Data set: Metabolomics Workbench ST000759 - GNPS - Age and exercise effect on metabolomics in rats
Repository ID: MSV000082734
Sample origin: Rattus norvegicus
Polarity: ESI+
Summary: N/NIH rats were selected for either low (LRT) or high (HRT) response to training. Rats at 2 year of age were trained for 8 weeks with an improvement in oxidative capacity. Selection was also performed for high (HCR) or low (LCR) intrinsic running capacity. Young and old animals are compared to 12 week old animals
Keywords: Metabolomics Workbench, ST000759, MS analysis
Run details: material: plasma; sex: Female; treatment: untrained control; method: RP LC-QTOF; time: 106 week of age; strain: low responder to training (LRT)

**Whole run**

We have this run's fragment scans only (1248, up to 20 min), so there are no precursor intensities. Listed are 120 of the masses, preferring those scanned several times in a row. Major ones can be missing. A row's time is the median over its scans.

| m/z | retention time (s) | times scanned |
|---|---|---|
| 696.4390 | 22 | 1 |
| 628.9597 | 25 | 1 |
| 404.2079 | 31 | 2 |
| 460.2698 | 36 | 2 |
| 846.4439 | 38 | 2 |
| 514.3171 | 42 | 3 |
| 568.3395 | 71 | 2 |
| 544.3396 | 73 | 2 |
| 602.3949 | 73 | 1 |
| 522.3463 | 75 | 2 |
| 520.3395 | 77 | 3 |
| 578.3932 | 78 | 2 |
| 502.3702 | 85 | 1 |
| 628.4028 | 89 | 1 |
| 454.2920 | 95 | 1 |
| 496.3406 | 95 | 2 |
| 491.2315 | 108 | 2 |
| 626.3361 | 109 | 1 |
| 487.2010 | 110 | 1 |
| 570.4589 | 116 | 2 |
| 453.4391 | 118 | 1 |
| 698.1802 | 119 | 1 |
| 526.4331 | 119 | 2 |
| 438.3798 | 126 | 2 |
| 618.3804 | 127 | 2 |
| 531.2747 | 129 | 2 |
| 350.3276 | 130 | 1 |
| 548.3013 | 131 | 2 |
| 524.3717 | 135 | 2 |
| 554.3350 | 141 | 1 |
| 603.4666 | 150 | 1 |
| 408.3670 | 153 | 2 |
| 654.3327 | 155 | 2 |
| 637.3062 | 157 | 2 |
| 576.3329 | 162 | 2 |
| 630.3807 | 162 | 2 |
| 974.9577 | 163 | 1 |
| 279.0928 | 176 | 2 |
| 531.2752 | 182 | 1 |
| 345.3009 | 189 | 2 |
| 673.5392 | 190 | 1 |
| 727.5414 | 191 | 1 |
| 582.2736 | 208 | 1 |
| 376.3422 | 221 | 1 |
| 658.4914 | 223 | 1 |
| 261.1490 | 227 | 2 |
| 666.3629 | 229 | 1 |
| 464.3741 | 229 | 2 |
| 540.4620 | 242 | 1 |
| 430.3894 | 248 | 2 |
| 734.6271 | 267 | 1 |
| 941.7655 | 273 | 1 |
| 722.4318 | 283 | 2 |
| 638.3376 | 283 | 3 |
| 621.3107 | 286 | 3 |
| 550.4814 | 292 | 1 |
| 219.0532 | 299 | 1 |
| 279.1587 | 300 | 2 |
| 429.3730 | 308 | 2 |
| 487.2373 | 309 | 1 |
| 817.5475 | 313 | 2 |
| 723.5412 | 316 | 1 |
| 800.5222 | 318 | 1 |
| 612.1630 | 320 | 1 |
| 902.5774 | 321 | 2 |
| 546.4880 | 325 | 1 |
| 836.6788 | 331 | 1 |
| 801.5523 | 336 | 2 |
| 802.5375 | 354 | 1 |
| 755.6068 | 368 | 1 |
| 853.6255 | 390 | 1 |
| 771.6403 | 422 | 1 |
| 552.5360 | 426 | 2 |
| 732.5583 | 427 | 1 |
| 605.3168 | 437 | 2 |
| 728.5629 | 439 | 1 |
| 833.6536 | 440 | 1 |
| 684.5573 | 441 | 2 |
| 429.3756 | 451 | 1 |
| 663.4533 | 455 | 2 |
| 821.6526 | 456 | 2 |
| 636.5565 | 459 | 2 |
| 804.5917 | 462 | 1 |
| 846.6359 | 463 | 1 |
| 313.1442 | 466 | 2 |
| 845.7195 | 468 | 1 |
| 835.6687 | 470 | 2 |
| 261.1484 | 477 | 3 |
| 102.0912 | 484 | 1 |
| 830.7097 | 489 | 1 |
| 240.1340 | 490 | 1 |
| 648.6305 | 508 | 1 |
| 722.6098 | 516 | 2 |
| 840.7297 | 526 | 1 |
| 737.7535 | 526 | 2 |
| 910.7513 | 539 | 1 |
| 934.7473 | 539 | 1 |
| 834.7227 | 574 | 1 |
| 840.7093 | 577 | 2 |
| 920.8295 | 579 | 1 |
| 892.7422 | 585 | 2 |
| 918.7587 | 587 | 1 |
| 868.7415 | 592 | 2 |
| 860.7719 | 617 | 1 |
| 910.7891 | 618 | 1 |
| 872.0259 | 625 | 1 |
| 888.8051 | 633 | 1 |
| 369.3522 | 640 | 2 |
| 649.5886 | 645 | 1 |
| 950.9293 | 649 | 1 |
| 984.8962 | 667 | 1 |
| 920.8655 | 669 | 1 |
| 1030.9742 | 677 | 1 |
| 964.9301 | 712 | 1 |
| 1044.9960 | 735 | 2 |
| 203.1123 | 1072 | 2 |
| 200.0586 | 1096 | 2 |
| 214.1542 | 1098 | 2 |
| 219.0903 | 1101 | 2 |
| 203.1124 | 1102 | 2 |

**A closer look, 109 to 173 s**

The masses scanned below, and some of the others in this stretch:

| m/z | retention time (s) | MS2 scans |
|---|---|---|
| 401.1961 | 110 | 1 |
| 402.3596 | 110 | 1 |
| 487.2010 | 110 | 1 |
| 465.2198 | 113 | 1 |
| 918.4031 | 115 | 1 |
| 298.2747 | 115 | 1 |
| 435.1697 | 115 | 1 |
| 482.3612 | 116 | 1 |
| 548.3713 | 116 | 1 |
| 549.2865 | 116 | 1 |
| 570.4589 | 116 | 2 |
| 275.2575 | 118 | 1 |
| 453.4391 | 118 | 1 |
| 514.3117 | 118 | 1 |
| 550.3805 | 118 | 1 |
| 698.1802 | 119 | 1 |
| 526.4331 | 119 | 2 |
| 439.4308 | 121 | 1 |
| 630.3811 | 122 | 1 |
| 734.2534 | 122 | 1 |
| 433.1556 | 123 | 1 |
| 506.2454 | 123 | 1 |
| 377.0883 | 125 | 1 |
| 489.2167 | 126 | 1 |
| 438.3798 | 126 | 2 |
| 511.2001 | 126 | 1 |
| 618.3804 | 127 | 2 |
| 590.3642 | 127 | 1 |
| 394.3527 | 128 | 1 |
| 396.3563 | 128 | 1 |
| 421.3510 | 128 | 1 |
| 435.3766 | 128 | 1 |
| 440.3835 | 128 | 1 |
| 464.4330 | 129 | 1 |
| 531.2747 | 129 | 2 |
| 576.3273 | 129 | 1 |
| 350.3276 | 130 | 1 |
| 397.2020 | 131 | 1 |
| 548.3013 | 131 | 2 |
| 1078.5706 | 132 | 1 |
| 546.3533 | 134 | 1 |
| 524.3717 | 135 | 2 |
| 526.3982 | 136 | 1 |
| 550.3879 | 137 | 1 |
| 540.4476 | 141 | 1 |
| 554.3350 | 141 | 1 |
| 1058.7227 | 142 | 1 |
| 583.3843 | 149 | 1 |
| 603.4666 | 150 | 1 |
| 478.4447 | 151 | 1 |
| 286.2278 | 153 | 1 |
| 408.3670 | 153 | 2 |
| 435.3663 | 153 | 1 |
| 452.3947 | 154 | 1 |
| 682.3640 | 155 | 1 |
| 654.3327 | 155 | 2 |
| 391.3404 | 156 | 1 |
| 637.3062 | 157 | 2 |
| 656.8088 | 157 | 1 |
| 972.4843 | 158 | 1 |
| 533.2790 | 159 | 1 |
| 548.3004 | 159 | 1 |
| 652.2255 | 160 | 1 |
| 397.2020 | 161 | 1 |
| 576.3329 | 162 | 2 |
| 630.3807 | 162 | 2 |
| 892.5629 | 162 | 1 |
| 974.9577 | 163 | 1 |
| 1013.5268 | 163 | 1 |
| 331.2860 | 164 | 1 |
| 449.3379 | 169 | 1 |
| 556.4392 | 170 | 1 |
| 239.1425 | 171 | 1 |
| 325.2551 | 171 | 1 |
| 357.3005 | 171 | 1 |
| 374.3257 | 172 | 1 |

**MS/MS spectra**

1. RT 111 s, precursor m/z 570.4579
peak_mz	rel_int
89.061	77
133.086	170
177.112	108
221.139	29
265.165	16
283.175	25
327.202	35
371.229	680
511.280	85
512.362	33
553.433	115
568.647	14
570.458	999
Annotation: Ion C29H64NO9+, likely [M+NH4]+ of C29H60O9; structure open.
Structure candidates for C29H60O9 [M+NH4]+, most likely first: CCCCCCCCCCCC(C)OCCOCCOCCOCCOCCOCCOCCOCCO, p=0.23; CCCCCCCCCCCCCOCCOCCOCCOCCOCCOCCOCCOCCO, p=0.06; CCCCCCC(CCCCCC)OCCOCCOCCOCCOCCOCCOCCOCCO (in silico), p=0.03; none of these, p=0.68

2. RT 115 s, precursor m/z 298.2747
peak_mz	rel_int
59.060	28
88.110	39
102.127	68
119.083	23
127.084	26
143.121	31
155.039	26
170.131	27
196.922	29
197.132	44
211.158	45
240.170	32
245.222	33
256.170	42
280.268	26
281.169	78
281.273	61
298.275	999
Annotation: Ion formula C18H36NO2+; adduct and structure open.

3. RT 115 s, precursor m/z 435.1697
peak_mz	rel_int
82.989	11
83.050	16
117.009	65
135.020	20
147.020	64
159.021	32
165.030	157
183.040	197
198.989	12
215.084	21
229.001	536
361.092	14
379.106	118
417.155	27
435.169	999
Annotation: Precursor loses C4H8 to 379.106. Ion C19H33O7P2+, likely [M+H]+ of C19H32O7P2; structure open.

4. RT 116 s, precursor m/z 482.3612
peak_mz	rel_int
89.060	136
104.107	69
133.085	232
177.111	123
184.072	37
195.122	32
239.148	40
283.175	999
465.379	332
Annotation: Tentative composition C24H53NO6P+.

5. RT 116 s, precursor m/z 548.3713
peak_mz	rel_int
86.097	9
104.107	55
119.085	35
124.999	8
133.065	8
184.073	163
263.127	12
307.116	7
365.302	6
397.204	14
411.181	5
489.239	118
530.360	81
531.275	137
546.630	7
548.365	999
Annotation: Fragments are those of a lysophosphatidylcholine. Mass fits LPC 20:2, C28H54NO7P, as [M+H]+.

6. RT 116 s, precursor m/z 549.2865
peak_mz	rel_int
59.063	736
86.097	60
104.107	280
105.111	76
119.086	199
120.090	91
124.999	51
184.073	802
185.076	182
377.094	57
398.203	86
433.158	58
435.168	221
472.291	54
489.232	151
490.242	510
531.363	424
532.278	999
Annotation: Fragments with one fitting formula: 119.086 C9H11+, 104.107 C5H14NO+, 86.097 C5H12N+.

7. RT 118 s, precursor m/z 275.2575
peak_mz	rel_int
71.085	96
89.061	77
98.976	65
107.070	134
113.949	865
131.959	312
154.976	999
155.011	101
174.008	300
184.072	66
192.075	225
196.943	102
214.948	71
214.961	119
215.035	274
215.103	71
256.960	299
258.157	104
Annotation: Fragments with one fitting formula: 107.070 C4H11O3+, 89.061 C4H9O2+, 71.085 C5H11+.

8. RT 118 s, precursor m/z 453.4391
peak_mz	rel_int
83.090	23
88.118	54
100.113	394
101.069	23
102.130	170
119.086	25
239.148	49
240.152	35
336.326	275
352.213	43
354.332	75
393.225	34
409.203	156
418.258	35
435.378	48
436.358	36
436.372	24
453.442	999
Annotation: Fragments with one fitting formula: 119.086 C9H11+, 100.113 C6H14N+.

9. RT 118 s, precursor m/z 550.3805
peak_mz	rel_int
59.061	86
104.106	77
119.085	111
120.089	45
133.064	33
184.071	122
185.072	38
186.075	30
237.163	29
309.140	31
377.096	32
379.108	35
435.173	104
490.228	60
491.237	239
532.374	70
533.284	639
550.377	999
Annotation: Tentative composition C28H55NO7P+. The selected precursor is its M+2 isotope peak.

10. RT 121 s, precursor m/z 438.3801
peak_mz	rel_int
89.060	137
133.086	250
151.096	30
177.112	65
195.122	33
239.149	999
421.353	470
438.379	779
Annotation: Ion C23H52NO6+, likely [M+NH4]+ of C23H48O6; structure open.
Structure candidates for C23H48O6 [M+NH4]+, most likely first: 2-[2-[2-[2-(2-tridecoxyethoxy)ethoxy]ethoxy]ethoxy]ethanol, CCCCCCCCCCCCCOCCOCCOCCOCCOCCO, p=0.20; CCCCCCCCCCCC(C)OCCOCCOCCOCCOCCO (in silico), p=0.08; CC(C)CC(C)CCCC(C)CCOCCOCCOCCOCCOCCO, p=0.03; none of these, p=0.69

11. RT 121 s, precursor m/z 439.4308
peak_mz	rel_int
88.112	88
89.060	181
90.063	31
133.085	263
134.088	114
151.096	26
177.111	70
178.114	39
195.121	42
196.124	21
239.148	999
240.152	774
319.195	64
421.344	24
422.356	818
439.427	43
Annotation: Fragments with one fitting formula: 89.060 C4H9O2+, 88.112 C5H14N+.

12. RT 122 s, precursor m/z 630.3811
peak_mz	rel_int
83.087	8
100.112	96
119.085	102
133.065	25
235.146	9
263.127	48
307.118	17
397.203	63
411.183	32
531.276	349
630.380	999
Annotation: Fragments with one fitting formula: 119.085 C9H11+, 100.112 C6H14N+. Formula candidates: C39H52NO6+, score 0.21.

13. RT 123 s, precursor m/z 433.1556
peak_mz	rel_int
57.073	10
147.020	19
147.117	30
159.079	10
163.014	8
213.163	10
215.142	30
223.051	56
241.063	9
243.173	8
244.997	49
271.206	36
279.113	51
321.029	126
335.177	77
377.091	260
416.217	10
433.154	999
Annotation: Precursor loses C4H8 to 377.091, H3PO4 to 335.177. Fragments with one fitting formula: 147.117 C11H15+. Formula candidates: C24H27NaO4P+, score 0.09.

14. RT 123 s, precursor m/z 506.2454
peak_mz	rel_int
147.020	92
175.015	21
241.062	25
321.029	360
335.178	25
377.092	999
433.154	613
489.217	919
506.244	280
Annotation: Precursor loses NH3 to 489.217. Ion C23H42NO7P2+, likely [M+NH4]+ of C23H38O7P2; structure open.
Structure candidates for C23H38O7P2 [M+NH4]+, most likely first: CC(C)(C)c1cc(C(C)(C)C)c(OP2OCC3(CO2)COP(=O)(O)OC3)c(C(C)(C)C)c1 (in silico), p=0.18; none of these, p=0.82

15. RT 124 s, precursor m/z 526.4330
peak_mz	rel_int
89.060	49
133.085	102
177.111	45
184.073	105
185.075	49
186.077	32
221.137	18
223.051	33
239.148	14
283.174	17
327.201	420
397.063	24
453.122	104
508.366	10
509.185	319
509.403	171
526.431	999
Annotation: Ion C27H60NO8+, likely [M+NH4]+ of C27H56O8; structure open.
Structure candidates for C27H56O8 [M+NH4]+, most likely first: CCCCCCCCCCCCCOCCOCCOCCOCCOCCOCCOCCO, p=0.12; CC(C)CCCCCCCCCCOCCOCCOCCOCCOCCOCCOCCO, p=0.07; CCCCCCCCCCCC(C)OCCOCCOCCOCCOCCOCCOCCO (in silico), p=0.06; none of these, p=0.75

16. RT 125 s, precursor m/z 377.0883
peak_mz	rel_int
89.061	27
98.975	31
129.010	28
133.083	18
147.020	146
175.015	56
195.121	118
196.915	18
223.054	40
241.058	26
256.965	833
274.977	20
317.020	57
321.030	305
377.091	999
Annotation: Likely iron adduct ion: FeC17H23NO5+.

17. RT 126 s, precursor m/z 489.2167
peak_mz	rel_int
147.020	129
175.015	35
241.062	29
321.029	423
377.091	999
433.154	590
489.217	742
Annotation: Comes out with scan 14, and together they fit one molecule, C23H38O7P2, as [M+NH4]+ there and [M+H]+ here. So this ion is probably C23H39O7P2+.

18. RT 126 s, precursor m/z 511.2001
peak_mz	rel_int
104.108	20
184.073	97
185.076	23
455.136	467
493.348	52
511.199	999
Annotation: Elutes with scan 14, and together they fit one molecule, C23H38O7P2, as [M+NH4]+ there and [M+Na]+ here. So this ion is probably C23H38NaO7P2+.

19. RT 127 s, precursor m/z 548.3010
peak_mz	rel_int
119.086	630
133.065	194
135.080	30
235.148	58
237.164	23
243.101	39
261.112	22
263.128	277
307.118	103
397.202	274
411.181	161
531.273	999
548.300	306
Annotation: Precursor loses NH3 to 531.273. Ion C33H42NO6+, likely [M+NH4]+ of C33H38O6; structure open.

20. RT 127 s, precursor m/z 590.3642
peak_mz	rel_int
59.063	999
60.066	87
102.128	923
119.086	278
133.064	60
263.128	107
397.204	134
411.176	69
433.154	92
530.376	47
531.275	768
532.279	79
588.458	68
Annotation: Fragments with one fitting formula: 119.086 C9H11+, 102.128 C6H16N+.

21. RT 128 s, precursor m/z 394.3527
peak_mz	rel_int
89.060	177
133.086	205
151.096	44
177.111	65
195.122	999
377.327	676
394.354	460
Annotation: Ion C21H48NO5+, likely [M+NH4]+ of C21H44O5; structure open. Class: Organooxygen compounds.
Structure candidates for C21H44O5 [M+NH4]+, most likely first: 2-[2-[2-(2-tridecoxyethoxy)ethoxy]ethoxy]ethanol, CCCCCCCCCCCCCOCCOCCOCCOCCO, p=0.26; 2-[2-[2-[2-(11-methyldodecoxy)ethoxy]ethoxy]ethoxy]ethanol, CC(C)CCCCCCCCCCOCCOCCOCCOCCO, p=0.03; none of these, p=0.71

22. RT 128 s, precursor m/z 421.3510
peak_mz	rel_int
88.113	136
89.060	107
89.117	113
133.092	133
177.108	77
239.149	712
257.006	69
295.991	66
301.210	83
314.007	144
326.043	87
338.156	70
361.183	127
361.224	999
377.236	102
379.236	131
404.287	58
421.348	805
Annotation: Elutes with scan 10, and the two masses fit one molecule, C23H48O6, as [M+NH4]+ there and [M+H]+ here. From this scan alone: Fragments with one fitting formula: 89.060 C4H9O2+, 88.113 C5H14N+.

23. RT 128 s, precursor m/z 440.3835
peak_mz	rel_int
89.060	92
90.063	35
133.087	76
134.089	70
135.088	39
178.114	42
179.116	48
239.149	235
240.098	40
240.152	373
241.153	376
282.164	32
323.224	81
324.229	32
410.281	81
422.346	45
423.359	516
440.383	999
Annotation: Fragments with one fitting formula: 133.087 C6H13O3+, 89.060 C4H9O2+.

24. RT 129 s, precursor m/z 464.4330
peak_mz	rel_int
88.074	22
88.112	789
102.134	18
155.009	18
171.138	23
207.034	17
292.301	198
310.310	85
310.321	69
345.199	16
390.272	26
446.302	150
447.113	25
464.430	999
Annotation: Fragments with one fitting formula: 88.112 C5H14N+.

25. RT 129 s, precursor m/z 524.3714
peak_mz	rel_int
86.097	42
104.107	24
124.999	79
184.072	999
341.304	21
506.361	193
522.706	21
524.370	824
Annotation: [M+H]+ of LPC 18:0, C26H54NO7P (rule-based lipid annotation).

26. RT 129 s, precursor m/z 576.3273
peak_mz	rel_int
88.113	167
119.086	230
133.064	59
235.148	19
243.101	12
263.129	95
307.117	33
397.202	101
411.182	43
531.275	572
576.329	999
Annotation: Fragments with one fitting formula: 119.086 C9H11+, 88.113 C5H14N+.

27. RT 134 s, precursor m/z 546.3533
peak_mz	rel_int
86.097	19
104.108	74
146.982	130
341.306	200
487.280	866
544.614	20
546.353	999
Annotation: Appears at about the same time as scan 25, and together they fit one molecule, C26H54NO7P, as [M+H]+ there and [M+Na]+ here. C26H54NO7P, seen as [M+Na]+: LPC 18:0.

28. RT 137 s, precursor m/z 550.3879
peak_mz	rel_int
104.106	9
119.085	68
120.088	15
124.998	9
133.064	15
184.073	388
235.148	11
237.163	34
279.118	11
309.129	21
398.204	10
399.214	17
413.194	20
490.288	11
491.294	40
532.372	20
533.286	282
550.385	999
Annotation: Fragments are those of a lysophosphatidylcholine. Mass fits LPC 20:1, C28H56NO7P, as [M+H]+.

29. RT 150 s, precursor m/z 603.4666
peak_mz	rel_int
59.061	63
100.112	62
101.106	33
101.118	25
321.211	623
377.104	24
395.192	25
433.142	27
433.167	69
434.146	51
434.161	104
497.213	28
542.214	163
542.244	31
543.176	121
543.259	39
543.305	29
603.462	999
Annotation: Fragments with one fitting formula: 101.106 C5H13N2+, 100.112 C6H14N+, 59.061 C2H7N2+.

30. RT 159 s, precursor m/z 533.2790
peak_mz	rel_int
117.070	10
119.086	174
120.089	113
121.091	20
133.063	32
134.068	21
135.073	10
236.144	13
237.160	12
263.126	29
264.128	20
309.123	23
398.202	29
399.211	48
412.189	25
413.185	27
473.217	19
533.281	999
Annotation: Fragments with one fitting formula: 119.086 C9H11+, 117.070 C9H9+.

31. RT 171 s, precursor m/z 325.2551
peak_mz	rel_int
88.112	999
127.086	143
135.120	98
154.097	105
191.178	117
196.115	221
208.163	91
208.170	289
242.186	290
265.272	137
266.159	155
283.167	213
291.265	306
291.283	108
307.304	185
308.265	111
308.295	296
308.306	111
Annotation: Precursor loses H2S to 291.265. Fragments with one fitting formula: 88.112 C5H14N+.

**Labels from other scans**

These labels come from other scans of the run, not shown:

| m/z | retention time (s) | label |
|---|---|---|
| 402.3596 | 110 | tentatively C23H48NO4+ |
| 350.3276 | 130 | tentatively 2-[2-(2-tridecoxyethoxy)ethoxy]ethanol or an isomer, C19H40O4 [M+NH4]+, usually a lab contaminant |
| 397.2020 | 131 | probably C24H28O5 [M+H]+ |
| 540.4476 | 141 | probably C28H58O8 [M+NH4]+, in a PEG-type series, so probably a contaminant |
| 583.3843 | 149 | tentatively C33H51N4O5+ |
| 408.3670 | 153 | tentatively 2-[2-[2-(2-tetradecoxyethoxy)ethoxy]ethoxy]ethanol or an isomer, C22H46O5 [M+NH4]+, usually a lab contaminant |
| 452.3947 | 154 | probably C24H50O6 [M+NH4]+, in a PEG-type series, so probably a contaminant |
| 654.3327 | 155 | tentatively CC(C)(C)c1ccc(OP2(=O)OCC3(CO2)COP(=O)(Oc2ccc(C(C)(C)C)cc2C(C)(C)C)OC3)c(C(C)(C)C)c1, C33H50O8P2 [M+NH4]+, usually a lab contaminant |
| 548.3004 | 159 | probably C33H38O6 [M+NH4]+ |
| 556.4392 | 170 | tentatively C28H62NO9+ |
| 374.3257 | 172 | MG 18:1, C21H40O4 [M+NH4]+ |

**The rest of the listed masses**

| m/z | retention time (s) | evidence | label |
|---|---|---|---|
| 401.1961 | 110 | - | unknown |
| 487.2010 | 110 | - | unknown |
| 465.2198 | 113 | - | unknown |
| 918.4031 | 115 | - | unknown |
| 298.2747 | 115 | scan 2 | probably C18H36NO2+ |
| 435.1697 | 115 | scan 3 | probably C19H32O7P2 [M+H]+ |
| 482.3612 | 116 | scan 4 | tentatively C24H53NO6P+ |
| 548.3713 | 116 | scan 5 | LPC 20:2, C28H54NO7P [M+H]+ |
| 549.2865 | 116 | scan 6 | unknown |
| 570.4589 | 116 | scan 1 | probably C29H60O9 [M+NH4]+ |
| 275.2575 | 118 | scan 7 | unknown |
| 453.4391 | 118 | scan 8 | unknown |
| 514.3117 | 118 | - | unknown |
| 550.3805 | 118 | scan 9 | perhaps an isotope peak of C28H55NO7P+ |
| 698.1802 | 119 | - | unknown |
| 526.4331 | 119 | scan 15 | probably C27H56O8 [M+NH4]+ |
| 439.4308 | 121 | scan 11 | unknown |
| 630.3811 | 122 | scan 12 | unknown |
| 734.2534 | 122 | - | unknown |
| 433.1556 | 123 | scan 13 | unknown |
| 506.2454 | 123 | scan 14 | probably C23H38O7P2 [M+NH4]+ |
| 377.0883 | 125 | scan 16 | probably an iron adduct ion |
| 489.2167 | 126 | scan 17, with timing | probably [M+H]+ of the molecule that gives 506.2454 (C23H38O7P2) |
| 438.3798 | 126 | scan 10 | probably C23H48O6 [M+NH4]+ |
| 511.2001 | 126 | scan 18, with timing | probably [M+Na]+ of the molecule that gives 506.2454 (C23H38O7P2) |
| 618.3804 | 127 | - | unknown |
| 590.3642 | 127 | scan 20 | unknown |
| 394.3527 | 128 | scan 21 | probably C21H44O5 [M+NH4]+ |
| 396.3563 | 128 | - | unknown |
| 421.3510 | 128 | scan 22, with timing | probably [M+H]+ of the molecule that gives 438.3798 (C23H48O6) |
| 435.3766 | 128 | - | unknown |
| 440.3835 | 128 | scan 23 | unknown |
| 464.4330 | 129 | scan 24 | unknown |
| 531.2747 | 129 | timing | probably [M+H]+ of the molecule that gives 548.3013 (C33H38O6) |
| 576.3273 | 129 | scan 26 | unknown |
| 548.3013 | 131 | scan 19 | probably C33H38O6 [M+NH4]+ |
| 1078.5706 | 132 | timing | probably [2M+NH4]+ of the molecule that gives 548.3013 (C33H38O6) |
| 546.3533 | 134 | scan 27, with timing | probably [M+Na]+ of the molecule that gives 524.3717 (LPC 18:0) |
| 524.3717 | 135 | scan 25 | LPC 18:0, C26H54NO7P [M+H]+ |
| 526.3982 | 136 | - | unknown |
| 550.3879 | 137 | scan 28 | LPC 20:1, C28H56NO7P [M+H]+ |
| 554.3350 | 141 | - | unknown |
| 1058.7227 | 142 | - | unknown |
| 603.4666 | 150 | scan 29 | unknown |
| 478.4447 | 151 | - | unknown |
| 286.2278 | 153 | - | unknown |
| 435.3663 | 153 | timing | probably [M+H]+ of the molecule that gives 452.3947 (C24H50O6), in a PEG-type series, so probably a contaminant |
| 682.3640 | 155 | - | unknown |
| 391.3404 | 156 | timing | probably [M+H]+ of the molecule that gives 408.3670 (C22H46O5), usually a lab contaminant |
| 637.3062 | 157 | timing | probably [M+H]+ of the molecule that gives 654.3327 (C33H50O8P2), usually a lab contaminant |
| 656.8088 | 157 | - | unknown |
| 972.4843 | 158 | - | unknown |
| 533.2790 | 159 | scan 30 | unknown |
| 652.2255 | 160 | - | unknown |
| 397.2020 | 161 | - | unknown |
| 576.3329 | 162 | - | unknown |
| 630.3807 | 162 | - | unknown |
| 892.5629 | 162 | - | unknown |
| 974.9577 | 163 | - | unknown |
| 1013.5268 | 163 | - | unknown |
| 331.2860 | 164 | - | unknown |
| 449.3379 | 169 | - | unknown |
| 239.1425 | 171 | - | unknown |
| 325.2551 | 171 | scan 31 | unknown |
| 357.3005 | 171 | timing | probably [M+H]+ of the molecule that gives 374.3257 (MG 18:1) |

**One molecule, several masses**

- At 123 s, 3 masses probably come from one molecule, C23H38O7P2: 506.2454 [M+NH4]+, 489.2167 [M+H]+ and 511.2001 [M+Na]+.
- At 126 s, 2 masses probably come from one molecule, C23H48O6: 438.3798 [M+NH4]+ and 421.3510 [M+H]+.
- At 131 s, 3 masses probably come from one molecule, C33H38O6: 548.3013 [M+NH4]+, 531.2747 [M+H]+ and 1078.5706 [2M+NH4]+.
- At 135 s, 2 masses probably come from one molecule, LPC 18:0 (C26H54NO7P): 524.3717 [M+H]+ and 546.3533 [M+Na]+.
- At 153 s, 2 masses probably come from one molecule, tentatively 2-[2-[2-(2-tetradecoxyethoxy)ethoxy]ethoxy]ethanol or an isomer (C22H46O5), usually a lab contaminant: 408.3670 [M+NH4]+ and 391.3404 [M+H]+.
- At 154 s, 2 masses probably come from one molecule, C24H50O6, in a PEG-type series, so probably a contaminant: 452.3947 [M+NH4]+ and 435.3663 [M+H]+.
- At 155 s, 2 masses probably come from one molecule, tentatively CC(C)(C)c1ccc(OP2(=O)OCC3(CO2)COP(=O)(Oc2ccc(C(C)(C)C)cc2C(C)(C)C)OC3)c(C(C)(C)C)c1 (C33H50O8P2), usually a lab contaminant: 654.3327 [M+NH4]+ and 637.3062 [M+H]+.
- At 172 s, 2 masses probably come from one molecule, MG 18:1 (C21H40O4): 374.3257 [M+NH4]+ and 357.3005 [M+H]+.